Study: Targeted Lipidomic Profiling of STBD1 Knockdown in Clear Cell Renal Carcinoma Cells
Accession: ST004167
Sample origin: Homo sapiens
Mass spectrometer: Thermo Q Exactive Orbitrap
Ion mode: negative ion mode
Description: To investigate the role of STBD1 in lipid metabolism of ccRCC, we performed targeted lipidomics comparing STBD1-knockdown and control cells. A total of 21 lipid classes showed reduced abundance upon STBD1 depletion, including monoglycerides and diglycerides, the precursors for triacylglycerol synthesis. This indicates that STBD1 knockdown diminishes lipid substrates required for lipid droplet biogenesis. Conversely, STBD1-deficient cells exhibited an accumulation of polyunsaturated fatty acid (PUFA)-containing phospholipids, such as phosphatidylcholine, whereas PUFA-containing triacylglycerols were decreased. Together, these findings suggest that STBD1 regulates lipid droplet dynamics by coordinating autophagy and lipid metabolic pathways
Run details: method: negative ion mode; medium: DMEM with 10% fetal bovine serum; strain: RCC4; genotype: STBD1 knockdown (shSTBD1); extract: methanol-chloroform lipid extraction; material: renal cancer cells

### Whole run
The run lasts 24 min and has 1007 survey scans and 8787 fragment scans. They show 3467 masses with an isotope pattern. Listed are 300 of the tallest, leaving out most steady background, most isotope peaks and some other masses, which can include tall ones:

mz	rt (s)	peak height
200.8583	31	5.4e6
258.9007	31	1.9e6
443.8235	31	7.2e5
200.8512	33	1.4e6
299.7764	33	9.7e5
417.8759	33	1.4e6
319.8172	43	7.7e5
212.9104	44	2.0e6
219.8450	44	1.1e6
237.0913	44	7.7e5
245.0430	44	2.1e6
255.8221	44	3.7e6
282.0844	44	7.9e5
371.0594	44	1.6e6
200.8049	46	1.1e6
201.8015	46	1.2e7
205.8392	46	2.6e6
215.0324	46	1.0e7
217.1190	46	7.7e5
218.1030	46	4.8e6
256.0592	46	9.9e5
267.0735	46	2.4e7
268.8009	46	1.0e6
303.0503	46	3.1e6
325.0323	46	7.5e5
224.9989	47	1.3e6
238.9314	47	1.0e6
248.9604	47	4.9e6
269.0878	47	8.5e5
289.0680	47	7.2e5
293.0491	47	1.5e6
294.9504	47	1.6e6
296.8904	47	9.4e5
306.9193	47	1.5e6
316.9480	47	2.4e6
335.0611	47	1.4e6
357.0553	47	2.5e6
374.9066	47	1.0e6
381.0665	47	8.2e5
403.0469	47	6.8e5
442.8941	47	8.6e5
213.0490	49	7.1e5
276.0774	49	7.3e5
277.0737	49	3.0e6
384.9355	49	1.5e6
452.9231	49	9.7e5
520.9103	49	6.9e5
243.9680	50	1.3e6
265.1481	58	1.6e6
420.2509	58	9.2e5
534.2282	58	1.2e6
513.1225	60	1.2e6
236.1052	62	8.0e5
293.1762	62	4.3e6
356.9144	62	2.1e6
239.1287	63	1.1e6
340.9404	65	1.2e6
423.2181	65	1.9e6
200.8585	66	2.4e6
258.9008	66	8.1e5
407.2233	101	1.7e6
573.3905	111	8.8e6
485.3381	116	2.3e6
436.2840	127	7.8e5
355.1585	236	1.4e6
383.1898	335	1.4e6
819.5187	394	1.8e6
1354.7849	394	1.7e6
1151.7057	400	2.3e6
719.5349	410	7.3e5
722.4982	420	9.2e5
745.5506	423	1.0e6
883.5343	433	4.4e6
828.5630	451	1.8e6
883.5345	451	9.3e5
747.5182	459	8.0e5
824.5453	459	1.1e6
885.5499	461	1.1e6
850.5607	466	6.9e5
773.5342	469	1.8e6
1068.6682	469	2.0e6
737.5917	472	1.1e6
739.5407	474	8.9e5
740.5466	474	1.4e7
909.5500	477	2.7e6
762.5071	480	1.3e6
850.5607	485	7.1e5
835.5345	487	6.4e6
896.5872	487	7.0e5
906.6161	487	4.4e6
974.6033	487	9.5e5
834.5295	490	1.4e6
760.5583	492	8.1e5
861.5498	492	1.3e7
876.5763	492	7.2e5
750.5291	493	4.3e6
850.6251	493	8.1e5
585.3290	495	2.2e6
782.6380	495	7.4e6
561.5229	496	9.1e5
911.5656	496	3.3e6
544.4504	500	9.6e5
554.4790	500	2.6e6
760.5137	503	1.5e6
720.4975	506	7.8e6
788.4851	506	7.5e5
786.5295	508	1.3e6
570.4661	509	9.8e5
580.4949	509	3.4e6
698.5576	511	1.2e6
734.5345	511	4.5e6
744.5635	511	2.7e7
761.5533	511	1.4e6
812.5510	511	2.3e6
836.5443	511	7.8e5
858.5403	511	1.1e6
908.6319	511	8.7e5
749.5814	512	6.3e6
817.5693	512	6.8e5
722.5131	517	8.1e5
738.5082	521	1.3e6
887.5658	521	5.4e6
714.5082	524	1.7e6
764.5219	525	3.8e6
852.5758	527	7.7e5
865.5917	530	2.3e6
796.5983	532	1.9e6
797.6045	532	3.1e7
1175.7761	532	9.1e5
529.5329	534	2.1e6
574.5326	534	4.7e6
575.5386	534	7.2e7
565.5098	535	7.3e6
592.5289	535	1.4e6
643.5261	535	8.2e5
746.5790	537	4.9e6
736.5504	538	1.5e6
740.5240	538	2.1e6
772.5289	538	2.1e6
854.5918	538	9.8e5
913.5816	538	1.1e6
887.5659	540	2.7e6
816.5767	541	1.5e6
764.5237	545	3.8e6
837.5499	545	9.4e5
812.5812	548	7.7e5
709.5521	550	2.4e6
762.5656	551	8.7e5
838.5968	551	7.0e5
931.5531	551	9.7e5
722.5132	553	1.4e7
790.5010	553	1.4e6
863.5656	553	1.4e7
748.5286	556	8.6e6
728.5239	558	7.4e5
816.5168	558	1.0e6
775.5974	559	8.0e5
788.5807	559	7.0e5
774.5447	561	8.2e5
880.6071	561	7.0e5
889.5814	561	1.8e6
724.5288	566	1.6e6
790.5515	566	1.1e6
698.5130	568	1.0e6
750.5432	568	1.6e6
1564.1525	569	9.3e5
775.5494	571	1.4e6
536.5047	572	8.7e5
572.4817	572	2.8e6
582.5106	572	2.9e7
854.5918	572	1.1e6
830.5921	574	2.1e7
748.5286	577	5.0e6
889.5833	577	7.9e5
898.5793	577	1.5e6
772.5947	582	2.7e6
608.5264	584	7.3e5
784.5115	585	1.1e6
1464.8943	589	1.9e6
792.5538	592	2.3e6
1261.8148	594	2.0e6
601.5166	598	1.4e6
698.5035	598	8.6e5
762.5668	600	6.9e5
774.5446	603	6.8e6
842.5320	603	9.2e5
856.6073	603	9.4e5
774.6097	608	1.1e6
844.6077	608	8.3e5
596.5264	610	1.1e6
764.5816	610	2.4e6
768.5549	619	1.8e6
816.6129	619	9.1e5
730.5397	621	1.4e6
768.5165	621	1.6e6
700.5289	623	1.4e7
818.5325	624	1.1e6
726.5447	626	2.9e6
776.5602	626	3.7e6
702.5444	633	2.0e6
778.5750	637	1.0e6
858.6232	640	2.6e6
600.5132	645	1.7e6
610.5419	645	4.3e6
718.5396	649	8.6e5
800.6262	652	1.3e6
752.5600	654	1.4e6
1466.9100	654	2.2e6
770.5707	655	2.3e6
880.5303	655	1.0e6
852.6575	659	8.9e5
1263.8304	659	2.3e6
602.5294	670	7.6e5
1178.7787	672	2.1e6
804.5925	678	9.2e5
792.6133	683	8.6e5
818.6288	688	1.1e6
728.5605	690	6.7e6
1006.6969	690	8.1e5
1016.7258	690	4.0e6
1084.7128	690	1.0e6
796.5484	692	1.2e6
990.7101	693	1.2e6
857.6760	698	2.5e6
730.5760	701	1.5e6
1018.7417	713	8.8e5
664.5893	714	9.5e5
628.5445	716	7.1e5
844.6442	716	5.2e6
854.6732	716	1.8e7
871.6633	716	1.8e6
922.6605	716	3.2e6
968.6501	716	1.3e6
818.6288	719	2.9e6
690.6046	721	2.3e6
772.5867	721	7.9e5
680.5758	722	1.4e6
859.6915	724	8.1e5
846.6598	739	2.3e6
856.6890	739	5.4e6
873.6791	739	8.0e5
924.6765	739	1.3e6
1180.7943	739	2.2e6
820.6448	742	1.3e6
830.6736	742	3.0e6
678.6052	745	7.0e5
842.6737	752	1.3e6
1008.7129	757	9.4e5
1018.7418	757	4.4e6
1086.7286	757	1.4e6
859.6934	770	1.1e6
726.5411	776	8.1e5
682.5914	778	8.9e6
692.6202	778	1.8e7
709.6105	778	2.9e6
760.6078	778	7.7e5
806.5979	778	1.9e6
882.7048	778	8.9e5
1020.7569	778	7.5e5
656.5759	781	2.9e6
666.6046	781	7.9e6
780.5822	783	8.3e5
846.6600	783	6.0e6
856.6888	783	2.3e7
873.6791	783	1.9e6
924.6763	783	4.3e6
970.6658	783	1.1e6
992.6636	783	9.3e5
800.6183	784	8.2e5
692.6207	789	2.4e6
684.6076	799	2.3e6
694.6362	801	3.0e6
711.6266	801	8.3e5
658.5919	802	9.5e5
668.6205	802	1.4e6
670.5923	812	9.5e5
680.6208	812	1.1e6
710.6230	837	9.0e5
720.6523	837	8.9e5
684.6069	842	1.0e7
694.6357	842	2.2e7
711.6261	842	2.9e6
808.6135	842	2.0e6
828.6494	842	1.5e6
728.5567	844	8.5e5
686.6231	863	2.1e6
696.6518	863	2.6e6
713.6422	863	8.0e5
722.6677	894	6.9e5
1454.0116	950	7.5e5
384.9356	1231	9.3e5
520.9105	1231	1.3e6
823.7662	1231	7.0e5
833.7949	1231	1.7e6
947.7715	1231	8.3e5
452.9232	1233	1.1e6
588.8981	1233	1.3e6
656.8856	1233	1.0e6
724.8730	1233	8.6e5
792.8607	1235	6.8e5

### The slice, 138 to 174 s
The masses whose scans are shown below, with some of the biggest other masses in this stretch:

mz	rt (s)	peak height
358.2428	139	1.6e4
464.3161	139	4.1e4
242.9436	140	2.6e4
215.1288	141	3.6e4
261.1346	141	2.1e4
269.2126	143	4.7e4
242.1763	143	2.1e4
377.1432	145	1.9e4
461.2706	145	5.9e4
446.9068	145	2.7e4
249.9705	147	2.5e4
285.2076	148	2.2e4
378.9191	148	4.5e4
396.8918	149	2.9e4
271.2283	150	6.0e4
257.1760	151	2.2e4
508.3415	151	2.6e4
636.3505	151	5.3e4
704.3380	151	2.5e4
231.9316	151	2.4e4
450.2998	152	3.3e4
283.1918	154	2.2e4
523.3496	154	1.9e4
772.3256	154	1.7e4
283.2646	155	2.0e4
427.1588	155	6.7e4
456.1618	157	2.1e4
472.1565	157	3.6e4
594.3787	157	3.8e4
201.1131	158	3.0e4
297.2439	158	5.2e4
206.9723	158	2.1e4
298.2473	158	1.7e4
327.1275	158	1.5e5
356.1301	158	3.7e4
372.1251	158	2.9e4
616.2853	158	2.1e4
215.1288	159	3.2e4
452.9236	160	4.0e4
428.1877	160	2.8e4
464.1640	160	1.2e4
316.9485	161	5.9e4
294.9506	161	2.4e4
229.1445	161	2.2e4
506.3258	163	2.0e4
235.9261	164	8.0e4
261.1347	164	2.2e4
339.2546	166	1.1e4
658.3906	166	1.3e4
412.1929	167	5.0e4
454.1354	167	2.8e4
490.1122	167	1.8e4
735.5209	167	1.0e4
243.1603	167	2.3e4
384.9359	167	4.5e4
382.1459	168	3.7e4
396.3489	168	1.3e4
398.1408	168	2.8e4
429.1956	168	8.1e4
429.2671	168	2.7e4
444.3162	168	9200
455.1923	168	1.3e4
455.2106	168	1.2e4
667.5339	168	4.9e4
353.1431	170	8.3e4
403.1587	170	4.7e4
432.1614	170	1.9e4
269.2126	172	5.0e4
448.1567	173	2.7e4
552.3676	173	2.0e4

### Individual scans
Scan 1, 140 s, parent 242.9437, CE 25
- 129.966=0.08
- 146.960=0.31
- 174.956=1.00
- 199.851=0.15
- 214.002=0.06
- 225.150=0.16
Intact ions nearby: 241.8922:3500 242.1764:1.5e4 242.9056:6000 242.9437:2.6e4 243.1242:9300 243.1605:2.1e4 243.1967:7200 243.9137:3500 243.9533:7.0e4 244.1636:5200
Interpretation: Likely inorganic or metal-containing ion. This scan alone may not settle the call. The spectrum may be mixed.

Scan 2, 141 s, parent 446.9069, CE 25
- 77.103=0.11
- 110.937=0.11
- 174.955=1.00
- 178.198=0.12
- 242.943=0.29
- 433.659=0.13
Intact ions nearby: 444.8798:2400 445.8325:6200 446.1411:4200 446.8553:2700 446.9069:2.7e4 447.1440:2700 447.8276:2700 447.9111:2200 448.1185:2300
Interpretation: Likely inorganic or metal-containing ion.

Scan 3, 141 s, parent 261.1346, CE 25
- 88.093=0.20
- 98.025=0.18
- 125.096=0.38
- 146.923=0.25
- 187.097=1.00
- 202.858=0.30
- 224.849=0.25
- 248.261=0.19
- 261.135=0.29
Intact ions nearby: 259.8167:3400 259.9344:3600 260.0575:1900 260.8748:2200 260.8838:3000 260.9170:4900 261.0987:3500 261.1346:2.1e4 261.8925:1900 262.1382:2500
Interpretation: Tentative composition C12H21O6-.

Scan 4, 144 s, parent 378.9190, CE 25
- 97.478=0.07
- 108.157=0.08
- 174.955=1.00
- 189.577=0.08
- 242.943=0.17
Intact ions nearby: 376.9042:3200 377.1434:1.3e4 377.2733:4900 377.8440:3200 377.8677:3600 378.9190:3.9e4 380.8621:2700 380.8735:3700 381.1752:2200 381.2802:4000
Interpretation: Likely inorganic or metal-containing ion.

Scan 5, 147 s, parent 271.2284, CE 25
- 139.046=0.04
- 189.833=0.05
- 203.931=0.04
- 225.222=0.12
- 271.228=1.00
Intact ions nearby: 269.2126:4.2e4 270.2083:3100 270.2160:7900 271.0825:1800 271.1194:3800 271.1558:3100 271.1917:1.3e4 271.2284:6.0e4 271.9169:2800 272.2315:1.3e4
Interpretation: Tentative composition C16H31O3-.

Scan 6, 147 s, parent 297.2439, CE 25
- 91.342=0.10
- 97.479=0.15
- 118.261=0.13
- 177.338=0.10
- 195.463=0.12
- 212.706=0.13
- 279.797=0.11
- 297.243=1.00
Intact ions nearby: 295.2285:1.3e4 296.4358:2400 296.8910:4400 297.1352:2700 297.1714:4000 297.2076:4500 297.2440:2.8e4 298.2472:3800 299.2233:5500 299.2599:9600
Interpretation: The ion is C18H33O3-. This scan alone may not settle the call.

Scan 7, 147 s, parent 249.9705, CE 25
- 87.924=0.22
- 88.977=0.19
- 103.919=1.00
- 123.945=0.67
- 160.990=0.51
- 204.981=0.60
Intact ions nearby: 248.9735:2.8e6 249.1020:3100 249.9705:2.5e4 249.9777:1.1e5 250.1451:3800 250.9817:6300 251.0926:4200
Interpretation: Likely inorganic or metal-containing ion. The spectrum may be mixed.

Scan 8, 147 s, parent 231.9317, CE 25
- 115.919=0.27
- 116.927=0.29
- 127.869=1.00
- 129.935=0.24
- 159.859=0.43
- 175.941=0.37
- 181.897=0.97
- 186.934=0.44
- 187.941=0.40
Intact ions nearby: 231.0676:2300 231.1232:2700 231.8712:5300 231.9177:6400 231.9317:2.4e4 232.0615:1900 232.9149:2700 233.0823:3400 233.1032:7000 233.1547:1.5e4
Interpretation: Likely inorganic or metal-containing ion.

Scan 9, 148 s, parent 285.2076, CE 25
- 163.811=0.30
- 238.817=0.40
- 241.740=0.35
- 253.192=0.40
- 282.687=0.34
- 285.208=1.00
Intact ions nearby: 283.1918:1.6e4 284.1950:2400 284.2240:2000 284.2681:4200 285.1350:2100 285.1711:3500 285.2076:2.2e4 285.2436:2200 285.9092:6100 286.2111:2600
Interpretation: Tentative composition C16H29O4-. Much of the strong signal is not assigned to this ion.

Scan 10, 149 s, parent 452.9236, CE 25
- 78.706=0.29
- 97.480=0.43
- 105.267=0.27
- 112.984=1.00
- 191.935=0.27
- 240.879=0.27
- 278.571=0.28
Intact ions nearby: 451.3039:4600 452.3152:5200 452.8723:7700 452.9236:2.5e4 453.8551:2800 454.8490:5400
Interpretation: Likely inorganic or metal-containing ion. This scan alone may not settle the call.

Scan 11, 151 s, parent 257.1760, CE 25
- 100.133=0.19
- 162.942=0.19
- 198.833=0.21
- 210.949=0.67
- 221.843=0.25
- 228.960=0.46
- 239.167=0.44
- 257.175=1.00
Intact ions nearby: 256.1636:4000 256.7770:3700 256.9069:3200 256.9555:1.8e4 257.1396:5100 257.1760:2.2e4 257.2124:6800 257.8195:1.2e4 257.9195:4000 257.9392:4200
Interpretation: Tentative composition C14H25O4-. Much of the strong signal is not assigned to this ion. The spectrum may be mixed.

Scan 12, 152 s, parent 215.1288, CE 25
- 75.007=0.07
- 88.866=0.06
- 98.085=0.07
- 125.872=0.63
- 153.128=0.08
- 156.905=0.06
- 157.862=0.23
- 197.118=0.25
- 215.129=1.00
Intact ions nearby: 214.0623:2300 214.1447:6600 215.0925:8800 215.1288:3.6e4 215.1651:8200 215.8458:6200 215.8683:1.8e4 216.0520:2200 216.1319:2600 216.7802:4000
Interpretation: Likely formula C11H20O4 ([M-H]-, ion C11H19O4-).

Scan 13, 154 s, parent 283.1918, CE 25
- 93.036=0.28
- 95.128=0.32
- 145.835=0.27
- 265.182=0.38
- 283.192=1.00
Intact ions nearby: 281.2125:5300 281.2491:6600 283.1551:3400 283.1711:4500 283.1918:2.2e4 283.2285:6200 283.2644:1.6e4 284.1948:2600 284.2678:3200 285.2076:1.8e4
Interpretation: Tentative composition C16H27O4-. The spectrum may be mixed.

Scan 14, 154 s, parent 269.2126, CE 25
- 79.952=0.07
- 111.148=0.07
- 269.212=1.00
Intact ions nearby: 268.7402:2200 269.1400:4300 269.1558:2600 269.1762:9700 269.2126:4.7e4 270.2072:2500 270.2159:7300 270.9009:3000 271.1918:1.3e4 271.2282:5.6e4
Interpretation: Tentative composition C16H29O3-. This scan alone may not settle the call.

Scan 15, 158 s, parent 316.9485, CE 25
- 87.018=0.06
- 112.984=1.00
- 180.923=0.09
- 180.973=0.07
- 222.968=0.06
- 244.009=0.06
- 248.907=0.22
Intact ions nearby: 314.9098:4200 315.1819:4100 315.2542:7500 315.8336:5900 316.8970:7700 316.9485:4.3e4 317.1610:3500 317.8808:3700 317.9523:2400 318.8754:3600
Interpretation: Likely inorganic or metal-containing ion.

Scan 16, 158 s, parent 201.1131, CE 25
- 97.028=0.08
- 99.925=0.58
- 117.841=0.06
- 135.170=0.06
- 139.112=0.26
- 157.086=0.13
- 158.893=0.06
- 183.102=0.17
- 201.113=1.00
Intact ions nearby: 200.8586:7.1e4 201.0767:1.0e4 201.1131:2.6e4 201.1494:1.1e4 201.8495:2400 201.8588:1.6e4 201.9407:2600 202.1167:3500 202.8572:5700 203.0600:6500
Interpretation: Tentative composition C10H17O4-. The call may need more than this one scan. The spectrum may be mixed.

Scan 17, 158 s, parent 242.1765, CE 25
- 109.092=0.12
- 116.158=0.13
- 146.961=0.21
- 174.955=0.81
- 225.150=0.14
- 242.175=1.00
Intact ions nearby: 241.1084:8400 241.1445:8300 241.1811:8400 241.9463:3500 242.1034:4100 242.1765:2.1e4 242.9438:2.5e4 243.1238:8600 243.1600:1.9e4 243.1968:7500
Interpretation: Tentative composition C13H24NO3-. The call may need more than this one scan. Much of the strong signal is not assigned to this ion.

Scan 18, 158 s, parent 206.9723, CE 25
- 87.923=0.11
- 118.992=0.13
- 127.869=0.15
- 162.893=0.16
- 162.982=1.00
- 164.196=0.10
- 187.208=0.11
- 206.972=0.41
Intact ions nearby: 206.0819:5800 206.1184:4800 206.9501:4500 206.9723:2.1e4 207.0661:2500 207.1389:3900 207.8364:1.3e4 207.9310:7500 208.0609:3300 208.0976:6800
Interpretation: Likely inorganic or metal-containing ion.

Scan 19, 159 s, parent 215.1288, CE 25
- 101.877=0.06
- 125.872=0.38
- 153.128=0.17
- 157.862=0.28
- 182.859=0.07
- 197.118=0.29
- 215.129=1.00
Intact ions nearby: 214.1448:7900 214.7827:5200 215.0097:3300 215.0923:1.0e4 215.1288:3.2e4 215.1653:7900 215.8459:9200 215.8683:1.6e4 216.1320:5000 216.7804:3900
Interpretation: Likely formula C11H20O4 ([M-H]-, ion C11H19O4-).

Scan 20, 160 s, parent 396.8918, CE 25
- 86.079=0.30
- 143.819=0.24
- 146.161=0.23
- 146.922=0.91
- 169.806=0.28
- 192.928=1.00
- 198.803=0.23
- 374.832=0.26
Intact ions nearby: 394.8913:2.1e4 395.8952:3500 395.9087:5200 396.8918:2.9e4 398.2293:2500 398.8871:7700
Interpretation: Likely inorganic or metal-containing ion.

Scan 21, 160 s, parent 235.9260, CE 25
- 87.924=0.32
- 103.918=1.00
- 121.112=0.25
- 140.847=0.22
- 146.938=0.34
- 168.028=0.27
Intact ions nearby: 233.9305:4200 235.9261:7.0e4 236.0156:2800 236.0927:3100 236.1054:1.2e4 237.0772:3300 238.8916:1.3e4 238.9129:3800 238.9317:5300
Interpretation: Likely inorganic or metal-containing ion.

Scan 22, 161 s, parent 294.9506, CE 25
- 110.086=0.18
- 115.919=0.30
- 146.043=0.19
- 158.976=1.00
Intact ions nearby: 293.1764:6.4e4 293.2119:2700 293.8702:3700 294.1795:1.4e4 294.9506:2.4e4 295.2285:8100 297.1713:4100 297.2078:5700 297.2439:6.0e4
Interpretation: Likely inorganic or metal-containing ion.

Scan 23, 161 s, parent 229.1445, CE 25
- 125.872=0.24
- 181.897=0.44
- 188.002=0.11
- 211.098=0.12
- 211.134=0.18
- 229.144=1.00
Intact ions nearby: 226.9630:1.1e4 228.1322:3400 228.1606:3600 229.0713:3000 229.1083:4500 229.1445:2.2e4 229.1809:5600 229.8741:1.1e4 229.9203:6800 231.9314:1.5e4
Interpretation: Tentative composition C12H21O4-.

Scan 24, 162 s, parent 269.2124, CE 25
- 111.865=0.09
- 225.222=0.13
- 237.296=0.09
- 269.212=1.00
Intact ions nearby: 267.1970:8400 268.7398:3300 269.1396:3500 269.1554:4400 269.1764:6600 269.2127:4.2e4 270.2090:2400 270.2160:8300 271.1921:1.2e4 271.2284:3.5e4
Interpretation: Tentative composition C16H29O3-.

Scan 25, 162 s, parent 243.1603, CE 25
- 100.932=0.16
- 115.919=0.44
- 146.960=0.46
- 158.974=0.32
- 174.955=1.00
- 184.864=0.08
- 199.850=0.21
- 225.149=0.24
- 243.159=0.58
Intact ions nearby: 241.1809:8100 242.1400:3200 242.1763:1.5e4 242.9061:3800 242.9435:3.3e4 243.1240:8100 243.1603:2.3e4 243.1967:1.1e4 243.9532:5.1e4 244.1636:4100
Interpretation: Tentative composition C13H23O4-. Much of the strong signal is not assigned to this ion. The spectrum may be mixed.

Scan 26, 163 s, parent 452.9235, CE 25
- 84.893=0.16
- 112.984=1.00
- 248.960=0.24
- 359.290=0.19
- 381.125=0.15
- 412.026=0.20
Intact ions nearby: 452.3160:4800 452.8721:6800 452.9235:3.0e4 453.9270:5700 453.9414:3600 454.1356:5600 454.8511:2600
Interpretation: Likely inorganic or metal-containing ion. This scan alone may not settle the call.

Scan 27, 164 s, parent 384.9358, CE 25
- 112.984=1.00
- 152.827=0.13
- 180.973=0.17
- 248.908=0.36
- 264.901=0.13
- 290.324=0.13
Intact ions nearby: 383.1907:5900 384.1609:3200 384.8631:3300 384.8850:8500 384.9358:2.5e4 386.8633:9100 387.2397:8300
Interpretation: Likely salt cluster ion: C6O6F9Na2-.

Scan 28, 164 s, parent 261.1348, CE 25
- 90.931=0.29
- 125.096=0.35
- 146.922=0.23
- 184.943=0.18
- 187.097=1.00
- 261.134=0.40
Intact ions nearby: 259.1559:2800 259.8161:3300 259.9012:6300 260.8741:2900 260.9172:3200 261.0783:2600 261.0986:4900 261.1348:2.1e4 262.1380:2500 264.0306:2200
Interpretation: Tentative composition C12H21O6-.

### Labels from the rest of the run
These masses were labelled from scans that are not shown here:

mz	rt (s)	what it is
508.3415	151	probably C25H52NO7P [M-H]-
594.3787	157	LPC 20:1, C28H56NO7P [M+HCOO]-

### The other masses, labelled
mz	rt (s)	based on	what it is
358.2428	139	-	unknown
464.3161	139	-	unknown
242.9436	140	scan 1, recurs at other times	probably an inorganic or metal-containing ion (perhaps background, or a peak's tail)
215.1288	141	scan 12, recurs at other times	probably C11H20O4 [M-H]- (perhaps background, or a peak's tail)
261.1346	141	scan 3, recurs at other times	tentatively C12H21O6- (perhaps background, or a peak's tail)
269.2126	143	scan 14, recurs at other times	tentatively C16H29O3- (perhaps background, or a peak's tail)
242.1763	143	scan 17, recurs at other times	tentatively C13H24NO3- (the spectrum may be mixed) (perhaps background, or a peak's tail)
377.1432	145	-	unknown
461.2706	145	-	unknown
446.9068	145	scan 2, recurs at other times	probably an inorganic or metal-containing ion (perhaps background, or a peak's tail)
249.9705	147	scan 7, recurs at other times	probably an inorganic or metal-containing ion (perhaps background, or a peak's tail)
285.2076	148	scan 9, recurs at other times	tentatively C16H29O4- (the spectrum may be mixed) (perhaps background, or a peak's tail)
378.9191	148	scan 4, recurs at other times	probably an inorganic or metal-containing ion (perhaps background, or a peak's tail)
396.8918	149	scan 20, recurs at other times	probably an inorganic or metal-containing ion (perhaps background, or a peak's tail)
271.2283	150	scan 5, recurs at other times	tentatively C16H31O3- (perhaps background, or a peak's tail)
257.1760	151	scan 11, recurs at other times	tentatively C14H25O4- (the spectrum may be mixed) (perhaps background, or a peak's tail)
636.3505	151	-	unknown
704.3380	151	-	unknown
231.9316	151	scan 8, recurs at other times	probably an inorganic or metal-containing ion (perhaps background, or a peak's tail)
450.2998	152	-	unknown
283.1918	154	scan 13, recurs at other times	tentatively C16H27O4- (the spectrum may be mixed) (perhaps background, or a peak's tail)
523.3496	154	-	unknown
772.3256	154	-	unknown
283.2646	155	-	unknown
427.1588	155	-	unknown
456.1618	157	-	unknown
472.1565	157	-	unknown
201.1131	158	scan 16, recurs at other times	tentatively C10H17O4- (the spectrum may be mixed) (perhaps background, or a peak's tail)
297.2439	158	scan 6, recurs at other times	probably C18H33O3- (perhaps background, or a peak's tail)
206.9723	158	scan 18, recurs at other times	probably an inorganic or metal-containing ion (perhaps background, or a peak's tail)
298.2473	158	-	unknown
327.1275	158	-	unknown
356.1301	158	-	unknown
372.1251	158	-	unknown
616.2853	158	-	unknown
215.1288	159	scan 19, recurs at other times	probably C11H20O4 [M-H]- (perhaps background, or a peak's tail)
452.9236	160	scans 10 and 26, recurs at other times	probably an inorganic or metal-containing ion (perhaps background, or a peak's tail)
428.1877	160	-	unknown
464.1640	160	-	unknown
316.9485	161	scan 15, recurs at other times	probably an inorganic or metal-containing ion (perhaps background, or a peak's tail)
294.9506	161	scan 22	probably an inorganic or metal-containing ion
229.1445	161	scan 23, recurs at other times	tentatively C12H21O4- (perhaps background, or a peak's tail)
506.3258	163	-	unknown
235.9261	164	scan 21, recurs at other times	probably an inorganic or metal-containing ion (perhaps background, or a peak's tail)
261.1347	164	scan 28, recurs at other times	tentatively C12H21O6- (perhaps background, or a peak's tail)
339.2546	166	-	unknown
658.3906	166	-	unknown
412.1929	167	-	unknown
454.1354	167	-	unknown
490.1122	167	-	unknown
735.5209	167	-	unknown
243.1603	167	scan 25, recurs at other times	tentatively C13H23O4- (the spectrum may be mixed) (perhaps background, or a peak's tail)
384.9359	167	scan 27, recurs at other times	probably a salt cluster ion (perhaps background, or a peak's tail)
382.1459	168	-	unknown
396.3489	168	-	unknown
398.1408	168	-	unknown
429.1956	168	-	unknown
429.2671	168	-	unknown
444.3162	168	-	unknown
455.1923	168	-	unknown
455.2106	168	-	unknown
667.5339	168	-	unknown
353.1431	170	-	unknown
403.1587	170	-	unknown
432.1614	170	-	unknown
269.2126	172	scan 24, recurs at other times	tentatively C16H29O3- (perhaps background, or a peak's tail)
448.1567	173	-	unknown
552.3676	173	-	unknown